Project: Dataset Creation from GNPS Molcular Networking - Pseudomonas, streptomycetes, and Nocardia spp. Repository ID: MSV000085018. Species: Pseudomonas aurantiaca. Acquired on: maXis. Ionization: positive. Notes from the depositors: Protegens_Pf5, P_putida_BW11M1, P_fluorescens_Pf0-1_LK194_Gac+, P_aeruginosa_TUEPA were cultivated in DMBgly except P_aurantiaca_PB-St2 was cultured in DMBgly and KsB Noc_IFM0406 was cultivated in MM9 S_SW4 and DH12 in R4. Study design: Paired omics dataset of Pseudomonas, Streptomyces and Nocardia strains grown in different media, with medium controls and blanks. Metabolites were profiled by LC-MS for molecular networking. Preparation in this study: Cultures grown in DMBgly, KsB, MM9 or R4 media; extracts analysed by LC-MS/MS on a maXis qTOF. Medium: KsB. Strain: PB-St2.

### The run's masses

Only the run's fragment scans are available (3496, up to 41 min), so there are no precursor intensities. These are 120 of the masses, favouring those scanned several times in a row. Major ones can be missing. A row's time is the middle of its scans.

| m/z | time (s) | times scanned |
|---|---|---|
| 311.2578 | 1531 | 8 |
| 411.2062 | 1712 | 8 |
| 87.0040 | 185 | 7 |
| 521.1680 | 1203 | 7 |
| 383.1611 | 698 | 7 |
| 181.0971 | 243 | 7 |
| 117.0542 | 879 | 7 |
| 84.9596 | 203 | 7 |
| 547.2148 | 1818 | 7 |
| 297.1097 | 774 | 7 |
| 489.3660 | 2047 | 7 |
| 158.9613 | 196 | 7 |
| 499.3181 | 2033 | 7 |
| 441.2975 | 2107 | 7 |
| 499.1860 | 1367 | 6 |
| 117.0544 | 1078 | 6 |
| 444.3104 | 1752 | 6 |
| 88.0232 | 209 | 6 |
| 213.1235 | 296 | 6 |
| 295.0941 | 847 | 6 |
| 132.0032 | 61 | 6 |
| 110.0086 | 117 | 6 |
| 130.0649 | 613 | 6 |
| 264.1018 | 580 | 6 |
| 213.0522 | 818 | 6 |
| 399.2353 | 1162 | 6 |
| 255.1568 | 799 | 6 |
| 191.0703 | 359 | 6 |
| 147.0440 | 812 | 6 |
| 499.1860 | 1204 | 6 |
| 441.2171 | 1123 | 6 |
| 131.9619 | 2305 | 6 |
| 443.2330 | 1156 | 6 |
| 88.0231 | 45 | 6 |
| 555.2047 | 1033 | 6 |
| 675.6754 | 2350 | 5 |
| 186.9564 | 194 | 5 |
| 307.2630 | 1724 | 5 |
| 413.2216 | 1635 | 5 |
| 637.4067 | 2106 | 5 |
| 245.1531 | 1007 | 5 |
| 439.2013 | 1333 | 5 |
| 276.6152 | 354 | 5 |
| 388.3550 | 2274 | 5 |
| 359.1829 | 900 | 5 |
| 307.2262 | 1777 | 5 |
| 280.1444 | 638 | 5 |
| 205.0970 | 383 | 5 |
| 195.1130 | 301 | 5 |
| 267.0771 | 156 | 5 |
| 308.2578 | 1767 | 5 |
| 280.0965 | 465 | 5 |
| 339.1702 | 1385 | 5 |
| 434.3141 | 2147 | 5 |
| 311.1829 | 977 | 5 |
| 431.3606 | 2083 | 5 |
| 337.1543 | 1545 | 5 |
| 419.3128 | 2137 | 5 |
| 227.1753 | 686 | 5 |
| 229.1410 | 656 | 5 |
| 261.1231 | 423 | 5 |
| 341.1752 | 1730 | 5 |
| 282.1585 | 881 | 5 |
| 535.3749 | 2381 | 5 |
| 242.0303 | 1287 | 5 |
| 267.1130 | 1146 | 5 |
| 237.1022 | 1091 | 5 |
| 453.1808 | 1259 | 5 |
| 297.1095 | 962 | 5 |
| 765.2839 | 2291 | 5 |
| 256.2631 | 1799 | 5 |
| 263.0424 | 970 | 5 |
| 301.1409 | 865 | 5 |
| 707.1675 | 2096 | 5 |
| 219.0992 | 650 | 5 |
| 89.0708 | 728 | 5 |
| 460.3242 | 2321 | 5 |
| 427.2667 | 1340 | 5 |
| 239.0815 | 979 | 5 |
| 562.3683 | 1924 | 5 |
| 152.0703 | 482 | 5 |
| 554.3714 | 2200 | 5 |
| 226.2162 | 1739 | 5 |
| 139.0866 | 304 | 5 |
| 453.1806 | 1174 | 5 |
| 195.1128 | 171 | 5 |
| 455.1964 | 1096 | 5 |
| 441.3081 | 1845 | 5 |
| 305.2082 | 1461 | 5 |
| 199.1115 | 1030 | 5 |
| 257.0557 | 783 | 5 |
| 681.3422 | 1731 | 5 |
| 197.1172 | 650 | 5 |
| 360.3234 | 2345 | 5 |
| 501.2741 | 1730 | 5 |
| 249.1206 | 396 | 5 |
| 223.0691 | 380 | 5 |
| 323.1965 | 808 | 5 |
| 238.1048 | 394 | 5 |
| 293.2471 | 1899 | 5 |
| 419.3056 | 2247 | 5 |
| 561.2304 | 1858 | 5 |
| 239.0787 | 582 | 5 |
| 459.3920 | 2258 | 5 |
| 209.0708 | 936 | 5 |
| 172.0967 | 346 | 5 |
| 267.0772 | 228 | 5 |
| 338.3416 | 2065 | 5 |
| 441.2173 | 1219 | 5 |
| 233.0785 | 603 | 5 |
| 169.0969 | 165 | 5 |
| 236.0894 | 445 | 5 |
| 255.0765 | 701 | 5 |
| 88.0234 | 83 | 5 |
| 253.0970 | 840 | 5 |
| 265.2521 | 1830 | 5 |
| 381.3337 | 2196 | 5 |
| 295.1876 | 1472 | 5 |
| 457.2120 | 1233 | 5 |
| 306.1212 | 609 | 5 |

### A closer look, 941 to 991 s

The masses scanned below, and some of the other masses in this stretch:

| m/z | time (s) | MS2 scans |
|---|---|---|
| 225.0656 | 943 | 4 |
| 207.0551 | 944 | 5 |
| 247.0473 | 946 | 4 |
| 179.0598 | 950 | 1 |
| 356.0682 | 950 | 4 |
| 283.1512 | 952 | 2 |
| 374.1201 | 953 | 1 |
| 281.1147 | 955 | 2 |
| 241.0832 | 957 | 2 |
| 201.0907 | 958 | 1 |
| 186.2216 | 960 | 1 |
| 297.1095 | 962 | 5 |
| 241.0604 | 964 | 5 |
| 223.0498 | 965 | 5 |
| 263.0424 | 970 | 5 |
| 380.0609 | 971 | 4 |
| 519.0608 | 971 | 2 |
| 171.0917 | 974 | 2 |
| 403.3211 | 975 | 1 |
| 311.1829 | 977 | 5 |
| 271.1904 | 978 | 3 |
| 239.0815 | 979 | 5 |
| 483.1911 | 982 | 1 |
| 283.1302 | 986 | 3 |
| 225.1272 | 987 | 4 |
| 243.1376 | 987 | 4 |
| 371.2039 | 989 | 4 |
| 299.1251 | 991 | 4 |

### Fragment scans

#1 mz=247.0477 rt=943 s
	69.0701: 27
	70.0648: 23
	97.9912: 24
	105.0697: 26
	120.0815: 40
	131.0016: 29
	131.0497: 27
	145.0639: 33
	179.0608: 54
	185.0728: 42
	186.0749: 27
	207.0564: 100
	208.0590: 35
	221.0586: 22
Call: Fragment formulas: 207.0564 C13H7N2O+, 179.0608 C12H7N2+. Tentatively phenazine-1-carboxylic acid, O=C(O)c1cccc2nc3ccccc3nc12 (C13H8N2O2, [M+Na]+). Much of the strong signal is not assigned to this ion.

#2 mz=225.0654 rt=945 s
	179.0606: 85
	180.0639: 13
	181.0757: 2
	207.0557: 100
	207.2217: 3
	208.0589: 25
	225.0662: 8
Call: Comes out with scan 1, and the two masses fit one molecule, C13H8N2O2, as [M+Na]+ there and [M+H]+ here. Assigned ions: 207.0557 C13H7N2O+, 179.0606 C12H7N2+. phenazine-1-carboxylic acid, O=C(O)c1cccc2nc3ccccc3nc12 or a close isomer (C13H8N2O2, [M+H]+). Likely class: Diazanaphthalenes.
Candidates for C13H8N2O2 [M+H]+, with the chance of each: 48% phenazine-1-carboxylic acid, O=C(O)c1cccc2nc3ccccc3nc12; 52% not listed

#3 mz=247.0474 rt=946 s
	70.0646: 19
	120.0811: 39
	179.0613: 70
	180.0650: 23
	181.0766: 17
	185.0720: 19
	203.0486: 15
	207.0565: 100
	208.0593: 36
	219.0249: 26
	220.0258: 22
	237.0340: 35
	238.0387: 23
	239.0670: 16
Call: Elutes with scan 2, and together they fit one molecule, C13H8N2O2, as [M+H]+ there and [M+Na]+ here. Fragments: 207.0565 C13H7N2O+, 179.0613 C12H7N2+. Tentatively phenazine-1-carboxylic acid, O=C(O)c1cccc2nc3ccccc3nc12 or a related isomer (C13H8N2O2, [M+Na]+). Much of the strong signal is not assigned to this ion.

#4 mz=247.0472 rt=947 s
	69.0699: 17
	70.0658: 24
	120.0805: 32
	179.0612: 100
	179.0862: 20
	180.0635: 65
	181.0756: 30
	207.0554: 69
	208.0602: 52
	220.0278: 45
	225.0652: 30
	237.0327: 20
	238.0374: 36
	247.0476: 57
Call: Appears at about the same time as scan 2, and together they fit one molecule, C13H8N2O2, as [M+H]+ there and [M+Na]+ here. Fragment formulas: 207.0554 C13H7N2O+, 179.0612 C12H7N2+. Tentatively phenazine-1-carboxylic acid, O=C(O)c1cccc2nc3ccccc3nc12 or a related isomer (C13H8N2O2, [M+Na]+). Much of the strong signal is not assigned to this ion.

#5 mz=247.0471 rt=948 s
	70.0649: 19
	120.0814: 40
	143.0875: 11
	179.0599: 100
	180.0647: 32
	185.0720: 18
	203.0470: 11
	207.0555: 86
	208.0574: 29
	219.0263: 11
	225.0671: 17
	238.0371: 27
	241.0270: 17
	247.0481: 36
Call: Elutes with scan 2, and together they fit one molecule, C13H8N2O2, as [M+H]+ there and [M+Na]+ here. Assigned product ions: 207.0555 C13H7N2O+, 179.0599 C12H7N2+. Tentatively phenazine-1-carboxylic acid, O=C(O)c1cccc2nc3ccccc3nc12 or a related isomer (C13H8N2O2, [M+Na]+).

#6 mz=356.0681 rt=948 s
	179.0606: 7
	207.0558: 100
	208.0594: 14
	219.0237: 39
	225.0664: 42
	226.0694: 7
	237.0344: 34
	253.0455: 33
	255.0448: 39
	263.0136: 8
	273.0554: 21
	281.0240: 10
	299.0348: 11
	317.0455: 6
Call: Peaks explained: 263.0136 C11H7N2O4S+, 225.0664 C13H9N2O2+, 219.0237 C10H7N2O2S+, 207.0558 C13H7N2O+. Best ion formula, uncertain: C17H14N3O4S+.

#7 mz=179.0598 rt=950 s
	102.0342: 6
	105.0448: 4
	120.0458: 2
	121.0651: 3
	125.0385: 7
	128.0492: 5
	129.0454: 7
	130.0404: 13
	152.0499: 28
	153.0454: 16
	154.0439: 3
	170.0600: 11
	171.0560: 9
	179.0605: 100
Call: Assigned ions: 152.0499 C11H6N+, 129.0454 C8H5N2+. Likely formula C12H6N2 ([M+H]+, ion C12H7N2+).

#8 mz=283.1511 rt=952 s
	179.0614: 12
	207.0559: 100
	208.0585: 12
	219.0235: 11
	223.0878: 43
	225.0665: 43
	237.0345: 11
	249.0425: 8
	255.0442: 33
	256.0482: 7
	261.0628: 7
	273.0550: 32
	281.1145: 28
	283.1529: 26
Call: No annotation.

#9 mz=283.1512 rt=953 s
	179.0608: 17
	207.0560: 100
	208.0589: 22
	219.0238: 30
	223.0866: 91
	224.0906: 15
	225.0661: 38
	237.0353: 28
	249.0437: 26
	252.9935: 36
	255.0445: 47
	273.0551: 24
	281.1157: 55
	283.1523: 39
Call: Not annotated.

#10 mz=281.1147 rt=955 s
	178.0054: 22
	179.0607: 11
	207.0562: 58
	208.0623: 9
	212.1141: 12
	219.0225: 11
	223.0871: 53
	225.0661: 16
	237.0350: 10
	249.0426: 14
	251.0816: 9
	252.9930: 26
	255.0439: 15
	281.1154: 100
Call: No confident match or formula.

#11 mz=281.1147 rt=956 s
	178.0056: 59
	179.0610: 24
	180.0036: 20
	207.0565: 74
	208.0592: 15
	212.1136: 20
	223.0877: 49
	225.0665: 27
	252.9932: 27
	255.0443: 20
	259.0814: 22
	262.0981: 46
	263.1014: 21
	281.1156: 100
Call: Unassigned.

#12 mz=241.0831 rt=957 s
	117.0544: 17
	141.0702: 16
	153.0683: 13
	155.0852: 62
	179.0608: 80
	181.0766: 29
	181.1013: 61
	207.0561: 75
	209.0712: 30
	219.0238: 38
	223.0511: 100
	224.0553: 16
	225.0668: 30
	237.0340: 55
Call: Likely calcium adduct ion: CaC7H18N2O3Na+.

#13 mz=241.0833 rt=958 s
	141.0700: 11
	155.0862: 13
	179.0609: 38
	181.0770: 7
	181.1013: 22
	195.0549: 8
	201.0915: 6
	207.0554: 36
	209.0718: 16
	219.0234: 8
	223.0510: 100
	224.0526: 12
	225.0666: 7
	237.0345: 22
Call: Likely calcium adduct ion: CaC7H18N2O3Na+.

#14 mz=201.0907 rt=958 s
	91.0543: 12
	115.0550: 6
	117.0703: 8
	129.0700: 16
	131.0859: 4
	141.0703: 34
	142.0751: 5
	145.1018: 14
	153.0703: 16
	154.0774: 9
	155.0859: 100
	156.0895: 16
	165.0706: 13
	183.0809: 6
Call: Fragment formulas: 165.0706 C13H9+, 155.0859 C12H11+, 153.0703 C12H9+, 145.1018 C11H13+, 141.0703 C11H9+, 129.0700 C10H9+. Composition C13H13O2+; not identified further.

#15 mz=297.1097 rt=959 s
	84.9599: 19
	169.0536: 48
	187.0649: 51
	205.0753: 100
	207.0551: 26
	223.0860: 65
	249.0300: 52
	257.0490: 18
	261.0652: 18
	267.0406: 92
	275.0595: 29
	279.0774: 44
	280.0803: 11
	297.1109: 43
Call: Likely metal adduct ion.

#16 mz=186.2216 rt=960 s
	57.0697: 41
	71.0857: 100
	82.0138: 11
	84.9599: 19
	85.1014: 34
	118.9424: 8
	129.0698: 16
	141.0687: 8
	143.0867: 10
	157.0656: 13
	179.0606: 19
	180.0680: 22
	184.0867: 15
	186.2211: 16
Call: Assigned ions: 85.1014 C6H13+, 71.0857 C5H11+, 57.0697 C4H9+. Composition C12H28N+; not identified further. Likely class: Organonitrogen compounds.

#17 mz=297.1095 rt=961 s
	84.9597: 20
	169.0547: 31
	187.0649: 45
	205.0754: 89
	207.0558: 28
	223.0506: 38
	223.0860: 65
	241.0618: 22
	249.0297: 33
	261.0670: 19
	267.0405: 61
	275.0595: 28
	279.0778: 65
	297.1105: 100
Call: Likely metal adduct ion.

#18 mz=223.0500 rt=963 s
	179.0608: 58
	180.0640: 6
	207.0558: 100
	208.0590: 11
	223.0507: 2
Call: Losses from the precursor: CO2 to 179.0608. Likely formula C13H6N2O2 ([M+H]+, ion C13H7N2O2+).

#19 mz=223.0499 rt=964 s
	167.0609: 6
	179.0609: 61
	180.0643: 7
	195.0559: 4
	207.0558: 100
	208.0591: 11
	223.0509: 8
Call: Losses from the precursor: CO2 to 179.0609. Peaks explained: 195.0559 C12H7N2O+, 179.0609 C12H7N2+, 167.0609 C11H7N2+. Likely formula C13H6N2O2 ([M+H]+, ion C13H7N2O2+).

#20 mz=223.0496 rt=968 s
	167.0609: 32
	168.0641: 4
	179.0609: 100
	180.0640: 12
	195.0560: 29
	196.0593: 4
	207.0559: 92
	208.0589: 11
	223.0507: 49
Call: Losses from the precursor: CO to 195.0560, CO2 to 179.0609. Assigned ions: 195.0560 C12H7N2O+, 179.0609 C12H7N2+, 167.0609 C11H7N2+. Likely formula C13H6N2O2 ([M+H]+, ion C13H7N2O2+). Likely class: Diazanaphthalenes.

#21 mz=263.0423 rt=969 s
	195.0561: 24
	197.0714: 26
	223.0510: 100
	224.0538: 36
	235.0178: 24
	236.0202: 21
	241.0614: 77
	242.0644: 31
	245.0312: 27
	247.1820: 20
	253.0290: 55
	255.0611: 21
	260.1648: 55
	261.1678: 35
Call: Peaks explained: 223.0510 C13H7N2O2+, 195.0561 C12H7N2O+. Likely formula C13H8N2O3 ([M+Na]+, ion C13H8N2NaO3+). Much of the strong signal is not assigned to this ion.

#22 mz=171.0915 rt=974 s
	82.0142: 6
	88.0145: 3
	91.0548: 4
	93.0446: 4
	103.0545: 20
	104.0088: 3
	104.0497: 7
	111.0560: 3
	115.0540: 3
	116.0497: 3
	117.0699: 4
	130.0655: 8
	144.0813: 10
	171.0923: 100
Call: Peaks explained: 144.0813 C10H10N+, 130.0655 C9H8N+, 104.0497 C7H6N+, 103.0545 C8H7+. Composition C11H11N2+; not identified further.

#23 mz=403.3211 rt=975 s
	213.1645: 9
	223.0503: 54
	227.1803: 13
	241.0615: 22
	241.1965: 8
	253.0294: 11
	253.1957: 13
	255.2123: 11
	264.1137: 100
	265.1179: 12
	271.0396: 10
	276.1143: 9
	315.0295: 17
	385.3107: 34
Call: Losses from the precursor: H2O to 385.3107. Best ion formula, uncertain: C26H43O3+. A better scan would help confirm this. Much of the strong signal is not assigned to this ion.

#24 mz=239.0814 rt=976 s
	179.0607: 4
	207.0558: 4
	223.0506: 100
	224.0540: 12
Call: Composition C14H11N2O2+; not identified further.

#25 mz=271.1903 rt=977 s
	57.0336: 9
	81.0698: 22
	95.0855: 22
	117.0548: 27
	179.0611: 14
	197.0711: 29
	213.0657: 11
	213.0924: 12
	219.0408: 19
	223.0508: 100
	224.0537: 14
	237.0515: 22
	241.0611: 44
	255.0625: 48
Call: Best ion formula, uncertain: C15H27O4+. This spectrum alone may not be enough to confirm it. Much of the strong signal is not assigned to this ion.

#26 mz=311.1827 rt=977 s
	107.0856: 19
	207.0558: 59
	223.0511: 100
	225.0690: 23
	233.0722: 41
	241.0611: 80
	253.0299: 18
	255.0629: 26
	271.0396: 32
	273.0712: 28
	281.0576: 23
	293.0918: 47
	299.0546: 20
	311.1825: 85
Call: Fragments with one fitting formula: 107.0856 C8H11+.

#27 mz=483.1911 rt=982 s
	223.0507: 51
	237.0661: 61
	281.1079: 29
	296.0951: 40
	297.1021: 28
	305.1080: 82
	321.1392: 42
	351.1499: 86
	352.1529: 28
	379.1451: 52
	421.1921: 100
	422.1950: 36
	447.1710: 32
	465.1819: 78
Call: Losses from the precursor: H2O to 465.1819, 2 H2O to 447.1710, C5H8O4 to 351.1499, C6H10O5 to 321.1392. Candidate ion formulas, none certain: C19H36N2O8PS+, score 0.24; C24H32N2NaO5S+, score 0.11.

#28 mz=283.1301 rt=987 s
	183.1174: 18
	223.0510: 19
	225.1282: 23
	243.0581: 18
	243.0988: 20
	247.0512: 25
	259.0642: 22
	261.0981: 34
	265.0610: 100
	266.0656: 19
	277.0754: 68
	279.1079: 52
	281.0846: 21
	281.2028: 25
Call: Likely calcium adduct ion: CaC10H24N2O3Na+.

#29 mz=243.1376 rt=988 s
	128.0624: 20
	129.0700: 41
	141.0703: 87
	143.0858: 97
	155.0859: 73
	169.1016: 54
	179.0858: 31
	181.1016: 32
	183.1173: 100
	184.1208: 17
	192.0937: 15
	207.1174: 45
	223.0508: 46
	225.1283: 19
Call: Fragment formulas: 183.1173 C14H15+, 143.0858 C11H11+. Composition C16H19O2+; not identified further.
Candidates, with the chance of each: 21% 6-[2-[(E)-3-hydroxybut-1-enyl]phenyl]hex-5-enoic acid, CC(O)C=Cc1ccccc1C=CCCCC(=O)O as [M+H-H2O]+; 4% O=C1CCC2(O1)C1CCC2Cc2ccccc2C1 as [M+H]+; 3% O=C(O)CCC1(O)C2CCC1Cc1ccccc1C2 as [M+H-H2O]+; 72% not listed

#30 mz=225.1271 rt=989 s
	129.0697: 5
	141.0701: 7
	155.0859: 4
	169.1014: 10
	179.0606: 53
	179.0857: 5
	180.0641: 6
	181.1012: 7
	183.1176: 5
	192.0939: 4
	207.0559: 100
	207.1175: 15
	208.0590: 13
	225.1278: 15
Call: Likely calcium adduct ion: CaC10H21N2O+.

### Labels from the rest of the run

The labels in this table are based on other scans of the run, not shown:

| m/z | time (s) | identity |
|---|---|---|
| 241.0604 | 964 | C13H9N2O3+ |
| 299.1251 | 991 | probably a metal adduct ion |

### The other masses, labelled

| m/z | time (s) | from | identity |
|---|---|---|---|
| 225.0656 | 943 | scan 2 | phenazine-1-carboxylic acid or an isomer, C13H8N2O2 [M+H]+ |
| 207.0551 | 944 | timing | probably [M+H-H2O]+ of the molecule that gives 225.0656 (phenazine-1-carboxylic acid or an isomer) |
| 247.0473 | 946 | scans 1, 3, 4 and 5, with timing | probably [M+Na]+ of the molecule that gives 225.0656 (phenazine-1-carboxylic acid or an isomer) |
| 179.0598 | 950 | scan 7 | probably C12H6N2 [M+H]+ |
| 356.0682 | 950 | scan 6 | tentatively C17H14N3O4S+ |
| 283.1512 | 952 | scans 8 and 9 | unknown |
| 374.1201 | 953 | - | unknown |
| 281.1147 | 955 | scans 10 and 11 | unknown |
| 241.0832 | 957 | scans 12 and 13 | probably a calcium adduct ion |
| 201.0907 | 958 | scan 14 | C13H13O2+ |
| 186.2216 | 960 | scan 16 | C12H28N+ |
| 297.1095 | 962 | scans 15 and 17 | probably a metal adduct ion |
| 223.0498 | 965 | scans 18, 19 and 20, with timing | probably [M+H-H2O]+ of the molecule that gives 263.0424 (C13H8N2O3) |
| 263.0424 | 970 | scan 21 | probably C13H8N2O3 [M+Na]+ (the spectrum may be mixed) |
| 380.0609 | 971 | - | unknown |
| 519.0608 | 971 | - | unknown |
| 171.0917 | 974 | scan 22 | C11H11N2+ |
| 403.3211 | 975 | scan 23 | tentatively C26H43O3+ (the spectrum may be mixed) |
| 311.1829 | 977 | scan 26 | unknown |
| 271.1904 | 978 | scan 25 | tentatively C15H27O4+ (the spectrum may be mixed) |
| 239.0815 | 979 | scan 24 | C14H11N2O2+ |
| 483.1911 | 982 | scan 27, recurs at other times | unknown (perhaps background, or a peak's tail) |
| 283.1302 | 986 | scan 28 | probably a calcium adduct ion |
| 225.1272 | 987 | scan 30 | probably a calcium adduct ion |
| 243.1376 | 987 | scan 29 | C16H19O2+ |
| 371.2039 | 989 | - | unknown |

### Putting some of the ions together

- At 943 s, 3 masses probably come from one molecule, phenazine-1-carboxylic acid or an isomer (C13H8N2O2): 225.0656 [M+H]+, 247.0473 [M+Na]+ and 207.0551 [M+H-H2O]+.
- At 970 s, 2 masses probably come from one molecule, C13H8N2O3: 263.0424 [M+Na]+ and 223.0498 [M+H-H2O]+.